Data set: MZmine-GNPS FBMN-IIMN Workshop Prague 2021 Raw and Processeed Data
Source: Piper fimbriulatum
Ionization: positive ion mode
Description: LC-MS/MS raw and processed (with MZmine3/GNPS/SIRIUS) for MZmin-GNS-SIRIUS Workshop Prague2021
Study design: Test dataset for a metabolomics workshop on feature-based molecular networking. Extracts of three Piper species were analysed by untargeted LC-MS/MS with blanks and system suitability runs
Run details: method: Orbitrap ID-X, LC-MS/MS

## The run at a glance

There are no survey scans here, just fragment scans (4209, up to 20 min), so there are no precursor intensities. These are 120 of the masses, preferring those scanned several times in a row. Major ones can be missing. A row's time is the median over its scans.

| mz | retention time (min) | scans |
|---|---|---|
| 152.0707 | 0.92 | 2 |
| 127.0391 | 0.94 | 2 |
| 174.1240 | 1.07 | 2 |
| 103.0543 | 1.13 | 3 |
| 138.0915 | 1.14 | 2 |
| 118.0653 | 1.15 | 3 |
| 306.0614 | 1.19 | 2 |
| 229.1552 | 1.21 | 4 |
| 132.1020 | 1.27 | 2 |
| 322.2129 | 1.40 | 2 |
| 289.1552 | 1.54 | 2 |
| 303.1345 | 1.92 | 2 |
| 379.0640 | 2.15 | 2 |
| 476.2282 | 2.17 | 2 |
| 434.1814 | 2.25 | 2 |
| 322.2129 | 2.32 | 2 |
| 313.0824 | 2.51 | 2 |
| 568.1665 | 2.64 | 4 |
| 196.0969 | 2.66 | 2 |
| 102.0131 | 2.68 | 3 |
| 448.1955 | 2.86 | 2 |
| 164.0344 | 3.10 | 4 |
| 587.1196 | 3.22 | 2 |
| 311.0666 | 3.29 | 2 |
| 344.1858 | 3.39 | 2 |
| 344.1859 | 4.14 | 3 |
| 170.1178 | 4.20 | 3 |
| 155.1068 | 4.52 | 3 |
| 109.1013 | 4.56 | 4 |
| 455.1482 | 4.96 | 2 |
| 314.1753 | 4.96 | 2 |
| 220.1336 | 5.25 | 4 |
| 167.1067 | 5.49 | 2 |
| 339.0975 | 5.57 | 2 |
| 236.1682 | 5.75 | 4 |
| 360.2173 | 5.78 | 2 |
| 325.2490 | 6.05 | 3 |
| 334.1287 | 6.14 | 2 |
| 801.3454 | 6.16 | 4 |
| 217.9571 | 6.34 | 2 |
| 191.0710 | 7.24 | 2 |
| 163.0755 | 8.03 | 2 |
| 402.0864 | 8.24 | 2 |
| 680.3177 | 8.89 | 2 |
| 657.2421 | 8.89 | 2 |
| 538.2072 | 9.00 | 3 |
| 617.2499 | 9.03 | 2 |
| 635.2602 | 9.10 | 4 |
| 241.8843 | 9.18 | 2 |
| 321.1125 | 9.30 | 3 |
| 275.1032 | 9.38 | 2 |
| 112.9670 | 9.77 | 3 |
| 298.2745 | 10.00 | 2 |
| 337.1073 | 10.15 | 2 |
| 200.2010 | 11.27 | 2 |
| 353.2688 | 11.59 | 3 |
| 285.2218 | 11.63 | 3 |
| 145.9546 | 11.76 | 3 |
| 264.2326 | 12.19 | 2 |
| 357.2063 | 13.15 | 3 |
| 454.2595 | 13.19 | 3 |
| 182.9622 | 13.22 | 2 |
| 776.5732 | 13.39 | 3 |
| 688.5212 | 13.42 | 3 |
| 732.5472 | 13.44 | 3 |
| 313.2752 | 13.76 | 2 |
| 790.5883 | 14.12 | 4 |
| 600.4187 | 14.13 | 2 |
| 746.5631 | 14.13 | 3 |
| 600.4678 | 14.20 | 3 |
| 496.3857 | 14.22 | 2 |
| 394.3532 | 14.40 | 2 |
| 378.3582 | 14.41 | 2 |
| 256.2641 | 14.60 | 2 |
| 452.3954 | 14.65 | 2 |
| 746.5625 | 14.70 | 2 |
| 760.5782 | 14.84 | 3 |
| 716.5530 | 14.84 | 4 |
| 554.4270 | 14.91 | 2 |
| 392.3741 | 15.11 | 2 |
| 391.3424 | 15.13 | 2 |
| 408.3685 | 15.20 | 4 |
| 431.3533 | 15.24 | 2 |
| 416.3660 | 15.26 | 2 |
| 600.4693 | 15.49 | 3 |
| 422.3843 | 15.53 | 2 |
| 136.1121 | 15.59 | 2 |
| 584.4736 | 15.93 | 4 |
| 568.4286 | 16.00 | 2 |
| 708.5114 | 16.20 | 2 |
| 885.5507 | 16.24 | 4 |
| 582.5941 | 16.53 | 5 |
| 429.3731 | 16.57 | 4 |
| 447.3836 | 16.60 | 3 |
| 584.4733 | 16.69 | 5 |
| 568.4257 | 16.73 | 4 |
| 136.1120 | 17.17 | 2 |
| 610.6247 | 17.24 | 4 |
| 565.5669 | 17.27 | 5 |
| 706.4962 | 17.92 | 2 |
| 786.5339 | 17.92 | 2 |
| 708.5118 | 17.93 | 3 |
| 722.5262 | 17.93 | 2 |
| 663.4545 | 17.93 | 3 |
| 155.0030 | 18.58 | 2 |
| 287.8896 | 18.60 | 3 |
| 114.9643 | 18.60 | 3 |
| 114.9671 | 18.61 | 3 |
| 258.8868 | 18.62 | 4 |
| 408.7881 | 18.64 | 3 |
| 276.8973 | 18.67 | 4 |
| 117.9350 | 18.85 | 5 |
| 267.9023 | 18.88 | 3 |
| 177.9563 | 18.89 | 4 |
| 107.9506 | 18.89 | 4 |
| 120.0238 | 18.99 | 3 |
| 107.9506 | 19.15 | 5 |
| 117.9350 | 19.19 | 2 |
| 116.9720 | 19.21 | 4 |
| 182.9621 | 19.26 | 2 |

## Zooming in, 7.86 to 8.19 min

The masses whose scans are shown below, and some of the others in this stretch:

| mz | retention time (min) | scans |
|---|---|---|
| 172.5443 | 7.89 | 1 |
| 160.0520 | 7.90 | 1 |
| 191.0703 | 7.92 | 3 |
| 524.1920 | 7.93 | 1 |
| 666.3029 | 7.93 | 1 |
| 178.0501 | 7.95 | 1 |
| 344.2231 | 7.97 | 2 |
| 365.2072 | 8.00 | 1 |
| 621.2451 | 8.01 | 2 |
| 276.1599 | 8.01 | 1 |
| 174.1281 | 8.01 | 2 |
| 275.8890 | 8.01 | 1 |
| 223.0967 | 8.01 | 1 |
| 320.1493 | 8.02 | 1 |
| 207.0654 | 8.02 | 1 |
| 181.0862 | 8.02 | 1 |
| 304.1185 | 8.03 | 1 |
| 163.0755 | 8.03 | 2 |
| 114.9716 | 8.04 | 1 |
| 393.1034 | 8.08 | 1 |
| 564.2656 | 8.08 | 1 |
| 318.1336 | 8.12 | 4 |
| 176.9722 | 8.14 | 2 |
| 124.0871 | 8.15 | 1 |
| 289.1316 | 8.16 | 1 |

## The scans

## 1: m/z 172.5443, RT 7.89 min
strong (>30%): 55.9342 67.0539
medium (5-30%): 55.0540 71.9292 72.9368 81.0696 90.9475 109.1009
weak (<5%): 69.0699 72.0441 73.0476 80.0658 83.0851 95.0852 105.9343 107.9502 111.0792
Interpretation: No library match. No formula scored well.

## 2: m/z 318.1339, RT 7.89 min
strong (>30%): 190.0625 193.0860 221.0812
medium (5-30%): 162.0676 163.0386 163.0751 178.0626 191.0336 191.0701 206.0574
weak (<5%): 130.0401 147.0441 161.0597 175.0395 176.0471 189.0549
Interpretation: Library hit: Piperlongumine; C17H19NO5; [M+H]+; C1=CCCN(C(=O)C=Cc2cc(OC)c(OC)c(OC)c2)C1=O. (Phenylpropanoids and polyketides > Cinnamic acids and derivatives).
Peak assignments:
- 147.0441: C9H7O2+ coumaroyl acylium
- 161.0597: C10H9O2+
- 162.0676: C10H10O2+•
- 163.0386: C9H7O3+ caffeoyl acylium
- 163.0751: C10H11O2+
- 175.0395: C10H7O3+
- 189.0549: C11H9O3+
- 190.0625: C11H10O3+•
- 191.0336: C10H7O4+
- 191.0701: C11H11O3+
- 193.0860: C11H13O3+ (piece *C=Cc1cc(OC)c(OC)c(OC)c1)
- 206.0574: C11H10O4+•
- 221.0812: C12H13O4+ (piece *C(=O)C=Cc1cc(OC)c(OC)c(OC)c1)

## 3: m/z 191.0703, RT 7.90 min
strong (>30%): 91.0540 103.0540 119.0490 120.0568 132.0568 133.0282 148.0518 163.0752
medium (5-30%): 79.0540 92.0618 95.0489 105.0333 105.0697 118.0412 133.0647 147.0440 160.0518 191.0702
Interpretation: Ion formula C11H11O3+; adduct and structure open. Confidence 1.00.
Peak assignments:
- 79.0540: C6H7+
- 91.0540: C7H7+
- 92.0618: C7H8+•
- 95.0489: C6H7O+ (C5H4O2 lost)
- 103.0540: C8H7+ (C3H4O3 lost)
- 105.0333: C7H5O+ (C4H6O2 lost)
- 105.0697: C8H9+ (C3H2O3 lost)
- 118.0412: C8H6O+•
- 119.0490: C8H7O+ (C3H4O2 lost)
- 120.0568: C8H8O+•
- 132.0568: C9H8O+•
- 133.0282: C8H5O2+ (C3H6O lost)
- 133.0647: C9H9O+ (C2H2O2 lost)
- 147.0440: C9H7O2+ (C2H4O lost)
- 148.0518: C9H8O2+•
- 160.0518: C10H8O2+•
- 163.0752: C10H11O2+ (CO lost)
- 191.0702: C11H11O3+ precursor

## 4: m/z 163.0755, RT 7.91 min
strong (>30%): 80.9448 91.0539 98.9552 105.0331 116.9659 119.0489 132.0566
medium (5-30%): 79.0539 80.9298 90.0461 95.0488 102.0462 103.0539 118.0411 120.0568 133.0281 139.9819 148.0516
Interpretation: Ion formula C10H11O2+; adduct and structure open. May be an in-source fragment. Confidence 1.00.
Peak assignments:
- 79.0539: C6H7+ (C4H4O2 lost)
- 90.0461: C7H6+•
- 91.0539: C7H7+ (C3H4O2 lost)
- 95.0488: C6H7O+ (C4H4O lost)
- 102.0462: C8H6+•
- 103.0539: C8H7+ (C2H4O2 lost)
- 105.0331: C7H5O+ (C3H6O lost)
- 118.0411: C8H6O+•
- 119.0489: C8H7O+ (C2H4O lost)
- 120.0568: C8H8O+•
- 132.0566: C9H8O+•
- 133.0281: C8H5O2+ (C2H6 lost)
- 148.0516: C9H8O2+•

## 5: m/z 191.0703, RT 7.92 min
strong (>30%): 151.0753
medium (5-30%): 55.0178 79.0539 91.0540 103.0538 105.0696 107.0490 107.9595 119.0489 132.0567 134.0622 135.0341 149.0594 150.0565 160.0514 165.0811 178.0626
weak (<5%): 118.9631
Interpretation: Ion formula C11H11O3+; adduct and structure open. Confidence 0.90.
Peak assignments:
- 55.0178: C3H3O+
- 79.0539: C6H7+
- 91.0540: C7H7+
- 103.0538: C8H7+ (C3H4O3 lost)
- 105.0696: C8H9+ (C3H2O3 lost)
- 107.0490: C7H7O+ (C4H4O2 lost)
- 119.0489: C8H7O+ (C3H4O2 lost)
- 132.0567: C9H8O+•
- 149.0594: C9H9O2+ (C2H2O lost)

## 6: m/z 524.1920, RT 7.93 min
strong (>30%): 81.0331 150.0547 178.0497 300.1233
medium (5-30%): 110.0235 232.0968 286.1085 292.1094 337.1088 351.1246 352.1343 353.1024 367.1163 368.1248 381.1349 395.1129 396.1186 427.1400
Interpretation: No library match. No formula scored well. By mass alone: 110.0235 C5H4NO2+, 81.0331 C5H5O+.

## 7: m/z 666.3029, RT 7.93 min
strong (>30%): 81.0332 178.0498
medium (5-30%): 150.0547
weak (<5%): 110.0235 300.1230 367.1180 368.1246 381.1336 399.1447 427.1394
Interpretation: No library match. Formula candidates: C35H44N3O10+ 0.17. By mass alone: 81.0332 C5H5O+.

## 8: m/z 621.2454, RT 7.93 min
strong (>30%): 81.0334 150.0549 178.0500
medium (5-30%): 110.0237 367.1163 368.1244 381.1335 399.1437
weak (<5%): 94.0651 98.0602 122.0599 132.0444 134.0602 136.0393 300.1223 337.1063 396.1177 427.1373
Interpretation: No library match. Formula candidates: C33H37N2O10+ 0.25. By mass alone: 110.0237 C5H4NO2+, 81.0334 C5H5O+.

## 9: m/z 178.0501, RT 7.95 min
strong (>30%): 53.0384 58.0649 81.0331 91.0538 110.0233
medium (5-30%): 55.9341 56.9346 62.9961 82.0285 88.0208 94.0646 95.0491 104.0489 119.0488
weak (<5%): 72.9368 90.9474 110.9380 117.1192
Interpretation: Tentative composition C9H8NO3+. Confidence 0.76.
Peak assignments:
- 53.0384: C4H5+
- 81.0331: C5H5O+ (C4H3NO2 lost)
- 82.0285: C4H4NO+ (C5H4O2 lost)
- 91.0538: C7H7+ (C2HNO3 lost)
- 94.0646: C6H8N+ (C3O3 lost)
- 95.0491: C6H7O+ (C3HNO2 lost)
- 104.0489: C7H6N+ (C2H2O3 lost)
- 110.0233: C5H4NO2+ (C4H4O lost)
- 119.0488: C8H7O+ (CHNO2 lost)

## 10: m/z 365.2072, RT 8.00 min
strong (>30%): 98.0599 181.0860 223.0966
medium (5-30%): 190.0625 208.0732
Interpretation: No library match. Formula candidates: C19H29N2O5+ 0.81. The first would be C19H28N2O5 as [M+H]+. If C19H29N2O5+: peaks explained: 223.0966 C12H15O4+, 181.0860 C10H13O3+, 98.0599 C5H8NO+.

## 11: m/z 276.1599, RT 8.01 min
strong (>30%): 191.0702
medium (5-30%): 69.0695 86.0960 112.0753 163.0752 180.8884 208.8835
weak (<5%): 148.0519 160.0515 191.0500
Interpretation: Ion formula C16H22NO3+; adduct and structure open. Confidence 1.00. Likely class: Cinnamic acids and derivatives.
Peak assignments:
- 69.0695: C5H9+
- 86.0960: C5H12N+
- 112.0753: C6H10NO+
- 163.0752: C10H11O2+
- 191.0702: C11H11O3+ (C5H11N lost)

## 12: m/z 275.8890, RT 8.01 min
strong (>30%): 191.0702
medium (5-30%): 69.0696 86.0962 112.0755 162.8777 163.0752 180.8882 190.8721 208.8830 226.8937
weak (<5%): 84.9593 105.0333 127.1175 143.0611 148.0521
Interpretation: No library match. No formula scored well. By mass alone: 69.0696 C5H9+.

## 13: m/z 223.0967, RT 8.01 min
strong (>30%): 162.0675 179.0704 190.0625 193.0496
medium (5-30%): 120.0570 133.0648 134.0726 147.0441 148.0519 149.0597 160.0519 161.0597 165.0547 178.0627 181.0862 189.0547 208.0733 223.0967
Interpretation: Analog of 6,7,8-trimethoxychromen-2-one (COc1cc2ccc(=O)oc2c(OC)c1OC); mass difference -13.9793, +H2 -O. Likely C12H14O4, observed as [M+H]+. Reads as a carbonyl reduced to CH2. The formula is firmer than the structure.
Peak assignments:
- 120.0570: C8H8O+•
- 133.0648: C9H9O+ (C3H6O3 lost)
- 134.0726: C9H10O+•
- 147.0441: C9H7O2+ (C3H8O2 lost)
- 148.0519: C9H8O2+•
- 149.0597: C9H9O2+ (C3H6O2 lost)
- 160.0519: C10H8O2+•
- 161.0597: C10H9O2+ (C2H6O2 lost)
- 162.0675: C10H10O2+•
- 165.0547: C9H9O3+ (C3H6O lost)
- 179.0704: C10H11O3+ (C2H4O lost)
- 181.0862: C10H13O3+ (C2H2O lost)
- 189.0547: C11H9O3+
- 190.0625: C11H10O3+•
- 193.0496: C10H9O4+ (C2H6 lost)
- 208.0733: C11H12O4+•
- 223.0967: C12H15O4+ precursor

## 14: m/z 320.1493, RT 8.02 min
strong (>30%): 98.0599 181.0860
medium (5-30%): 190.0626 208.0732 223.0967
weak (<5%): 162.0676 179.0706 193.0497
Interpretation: Likely formula C17H21NO5 ([M+H]+, ion C17H22NO5+). Confidence 0.99.
Candidates for C17H21NO5 [M+H]+, with the chance of each:
- Dihydropiplartine, COc1cc(CCC(=O)N2CCC=CC2=O)cc(OC)c1OC, p=22%
- COc1cc(CCC(=O)N2C=CC(=O)CC2)cc(OC)c1OC, p=8%
- something else, p=70%
Peak assignments:
- 98.0599: C5H8NO+
- 179.0706: C10H11O3+
- 181.0860: C10H13O3+
- 190.0626: C11H10O3+•
- 193.0497: C10H9O4+
- 223.0967: C12H15O4+ (C5H7NO lost)

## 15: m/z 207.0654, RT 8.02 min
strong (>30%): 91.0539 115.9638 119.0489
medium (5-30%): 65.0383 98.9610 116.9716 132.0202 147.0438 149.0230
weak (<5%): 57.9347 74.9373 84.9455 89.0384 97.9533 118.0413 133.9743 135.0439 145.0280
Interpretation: Ion formula C11H11O4+; adduct and structure open. Confidence 1.00.
Peak assignments:
- 65.0383: C5H5+
- 89.0384: C7H5+
- 91.0539: C7H7+
- 119.0489: C8H7O+ (C3H4O3 lost)
- 135.0439: C8H7O2+ (C3H4O2 lost)
- 147.0438: C9H7O2+ (C2H4O2 lost)
- 149.0230: C8H5O3+ (C3H6O lost)

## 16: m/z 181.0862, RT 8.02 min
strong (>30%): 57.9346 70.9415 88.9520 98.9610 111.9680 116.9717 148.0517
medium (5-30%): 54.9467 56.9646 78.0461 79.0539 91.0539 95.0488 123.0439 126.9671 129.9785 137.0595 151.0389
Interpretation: Ion formula C10H13O3+; adduct and structure open. This scan alone may not settle the call. Much of the strong signal is not assigned to this ion.

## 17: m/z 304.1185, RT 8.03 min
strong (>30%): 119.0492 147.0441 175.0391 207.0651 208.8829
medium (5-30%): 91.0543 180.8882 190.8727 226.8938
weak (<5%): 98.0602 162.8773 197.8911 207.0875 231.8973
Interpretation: Ion formula C16H18NO5+; adduct and structure open. Confidence 1.00. Likely class: Cinnamic acids and derivatives.
Peak assignments:
- 91.0543: C7H7+
- 119.0492: C8H7O+
- 147.0441: C9H7O2+
- 175.0391: C10H7O3+
- 207.0651: C11H11O4+ (C5H7NO lost)

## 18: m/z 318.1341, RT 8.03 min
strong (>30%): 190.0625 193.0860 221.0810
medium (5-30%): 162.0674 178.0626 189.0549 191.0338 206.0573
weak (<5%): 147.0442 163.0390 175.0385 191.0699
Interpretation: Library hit: Piperlongumine; C17H19NO5; [M+H]+; COc1cc(C=CC(=O)N2CCC=CC2=O)cc(OC)c1OC.
Peak assignments:
- 147.0442: C9H7O2+ coumaroyl acylium
- 162.0674: C10H10O2+•
- 163.0390: C9H7O3+ caffeoyl acylium
- 175.0385: C10H7O3+
- 178.0626: C10H10O3+•
- 189.0549: C11H9O3+
- 190.0625: C11H10O3+•
- 191.0338: C10H7O4+
- 191.0699: C11H11O3+
- 193.0860: C11H13O3+ (piece *C=Cc1cc(OC)c(OC)c(OC)c1)
- 206.0573: C11H10O4+•
- 221.0810: C12H13O4+ (piece *C(=O)C=Cc1cc(OC)c(OC)c(OC)c1)

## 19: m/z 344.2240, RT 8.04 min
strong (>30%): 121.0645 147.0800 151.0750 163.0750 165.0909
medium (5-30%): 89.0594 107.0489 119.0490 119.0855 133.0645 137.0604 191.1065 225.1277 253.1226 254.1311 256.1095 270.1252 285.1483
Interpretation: Tentative composition C21H30NO3+. Confidence 0.64.
Peak assignments:
- 107.0489: C7H7O+
- 119.0490: C8H7O+
- 119.0855: C9H11+
- 121.0645: C8H9O+
- 133.0645: C9H9O+
- 147.0800: C10H11O+
- 151.0750: C9H11O2+
- 163.0750: C10H11O2+
- 165.0909: C10H13O2+
- 191.1065: C12H15O2+
- 225.1277: C16H17O+
- 256.1095: C16H16O3+•
- 270.1252: C17H18O3+•
- 285.1483: C18H21O3+ (C3H9N lost)

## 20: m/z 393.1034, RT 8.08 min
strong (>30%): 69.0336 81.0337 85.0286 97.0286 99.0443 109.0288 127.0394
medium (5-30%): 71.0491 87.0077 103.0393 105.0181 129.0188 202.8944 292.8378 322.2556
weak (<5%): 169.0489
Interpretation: Ion formula C15H21O12+; adduct and structure open. Confidence 0.98.
Peak assignments:
- 69.0336: C4H5O+
- 71.0491: C4H7O+
- 81.0337: C5H5O+
- 85.0286: C4H5O2+
- 87.0077: C3H3O3+
- 97.0286: C5H5O2+
- 99.0443: C5H7O2+
- 103.0393: C4H7O3+
- 105.0181: C3H5O4+
- 109.0288: C6H5O2+
- 127.0394: C6H7O3+
- 129.0188: C5H5O4+
- 169.0489: C8H9O4+

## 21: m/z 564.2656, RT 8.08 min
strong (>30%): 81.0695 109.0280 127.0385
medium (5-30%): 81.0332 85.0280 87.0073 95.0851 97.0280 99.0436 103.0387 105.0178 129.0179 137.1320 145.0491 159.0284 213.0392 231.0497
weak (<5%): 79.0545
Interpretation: Likely formula C25H38O13 ([M+NH4]+, ion C25H42NO13+). Confidence 0.99.
Peak assignments:
- 81.0332: C5H5O+
- 81.0695: C6H9+
- 85.0280: C4H5O2+
- 87.0073: C3H3O3+
- 95.0851: C7H11+
- 97.0280: C5H5O2+
- 99.0436: C5H7O2+
- 103.0387: C4H7O3+
- 105.0178: C3H5O4+
- 109.0280: C6H5O2+
- 127.0385: C6H7O3+
- 129.0179: C5H5O4+
- 137.1320: C10H17+
- 145.0491: C6H9O4+
- 159.0284: C6H7O5+
- 213.0392: C9H9O6+
- 231.0497: C9H11O7+

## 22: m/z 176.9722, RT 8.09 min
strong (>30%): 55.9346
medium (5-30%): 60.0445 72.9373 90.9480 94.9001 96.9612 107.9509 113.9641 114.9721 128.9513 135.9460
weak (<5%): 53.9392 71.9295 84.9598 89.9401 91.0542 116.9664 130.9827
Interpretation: Likely inorganic or metal-containing ion. Confidence 0.80.

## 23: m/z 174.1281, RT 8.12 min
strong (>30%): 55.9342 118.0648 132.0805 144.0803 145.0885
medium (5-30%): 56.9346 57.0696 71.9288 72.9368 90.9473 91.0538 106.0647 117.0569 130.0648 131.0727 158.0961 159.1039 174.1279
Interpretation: Likely formula C12H15N ([M+H]+, ion C12H16N+). Confidence 0.80.
Candidates for C12H15N [M+H]+, with the chance of each:
- 2,2,4-Trimethyl-1,2-dihydroquinoline, CC1=CC(C)(C)Nc2ccccc21, p=46%
- 2,2,3-trimethyl-1H-quinoline, CC1=Cc2ccccc2NC1(C)C, p=6%
- something else, p=48%
Peak assignments:
- 57.0696: C4H9+
- 91.0538: C7H7+ (C5H9N lost)
- 106.0647: C7H8N+ (C5H8 lost)
- 117.0569: C8H7N+•
- 118.0648: C8H8N+ (C4H8 lost)
- 130.0648: C9H8N+ (C3H8 lost)
- 131.0727: C9H9N+•
- 132.0805: C9H10N+ (C3H6 lost)
- 144.0803: C10H10N+ (C2H6 lost)
- 145.0885: C10H11N+•
- 158.0961: C11H12N+ (CH4 lost)
- 159.1039: C11H13N+•
- 174.1279: C12H16N+ precursor

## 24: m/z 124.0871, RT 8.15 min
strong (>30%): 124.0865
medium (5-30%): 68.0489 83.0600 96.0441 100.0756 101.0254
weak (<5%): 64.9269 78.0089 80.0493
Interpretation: Ion formula C6H10N3+; adduct and structure open.

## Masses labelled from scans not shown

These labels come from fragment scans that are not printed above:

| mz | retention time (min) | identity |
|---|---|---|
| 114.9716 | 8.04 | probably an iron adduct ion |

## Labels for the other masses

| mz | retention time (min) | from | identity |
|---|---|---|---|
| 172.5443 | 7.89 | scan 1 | unassigned |
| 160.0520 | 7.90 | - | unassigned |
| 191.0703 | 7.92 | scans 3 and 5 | C11H11O3+ |
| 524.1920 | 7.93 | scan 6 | unassigned |
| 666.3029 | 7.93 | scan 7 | unassigned |
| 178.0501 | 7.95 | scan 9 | tentatively C9H8NO3+ |
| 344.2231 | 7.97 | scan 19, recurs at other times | tentatively C21H30NO3+ (perhaps background, or a peak's tail) |
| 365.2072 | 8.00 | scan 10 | unassigned |
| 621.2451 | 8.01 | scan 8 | unassigned |
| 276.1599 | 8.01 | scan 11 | C16H22NO3+ |
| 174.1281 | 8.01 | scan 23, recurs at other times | probably C12H15N [M+H]+ (perhaps background, or a peak's tail) |
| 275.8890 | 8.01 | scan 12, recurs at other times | unassigned (perhaps background, or a peak's tail) |
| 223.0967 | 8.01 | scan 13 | probably C12H14O4 [M+H]+ |
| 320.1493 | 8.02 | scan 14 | probably C17H21NO5 [M+H]+ |
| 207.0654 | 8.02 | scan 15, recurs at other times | C11H11O4+ (perhaps background, or a peak's tail) |
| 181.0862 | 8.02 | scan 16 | probably C10H13O3+ (the spectrum may be mixed) |
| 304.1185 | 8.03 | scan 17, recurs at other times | C16H18NO5+ (perhaps background, or a peak's tail) |
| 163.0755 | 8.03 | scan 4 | C10H11O2+ |
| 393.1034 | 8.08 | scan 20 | C15H21O12+ |
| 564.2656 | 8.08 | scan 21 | probably C25H38O13 [M+NH4]+ |
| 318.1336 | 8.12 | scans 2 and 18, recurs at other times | putatively Piperlongumine, C17H19NO5 [M+H]+ (perhaps background, or a peak's tail) |
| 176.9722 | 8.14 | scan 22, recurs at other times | probably an inorganic or metal-containing ion (perhaps background, or a peak's tail) |
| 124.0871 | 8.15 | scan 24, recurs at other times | probably C6H10N3+ (perhaps background, or a peak's tail) |
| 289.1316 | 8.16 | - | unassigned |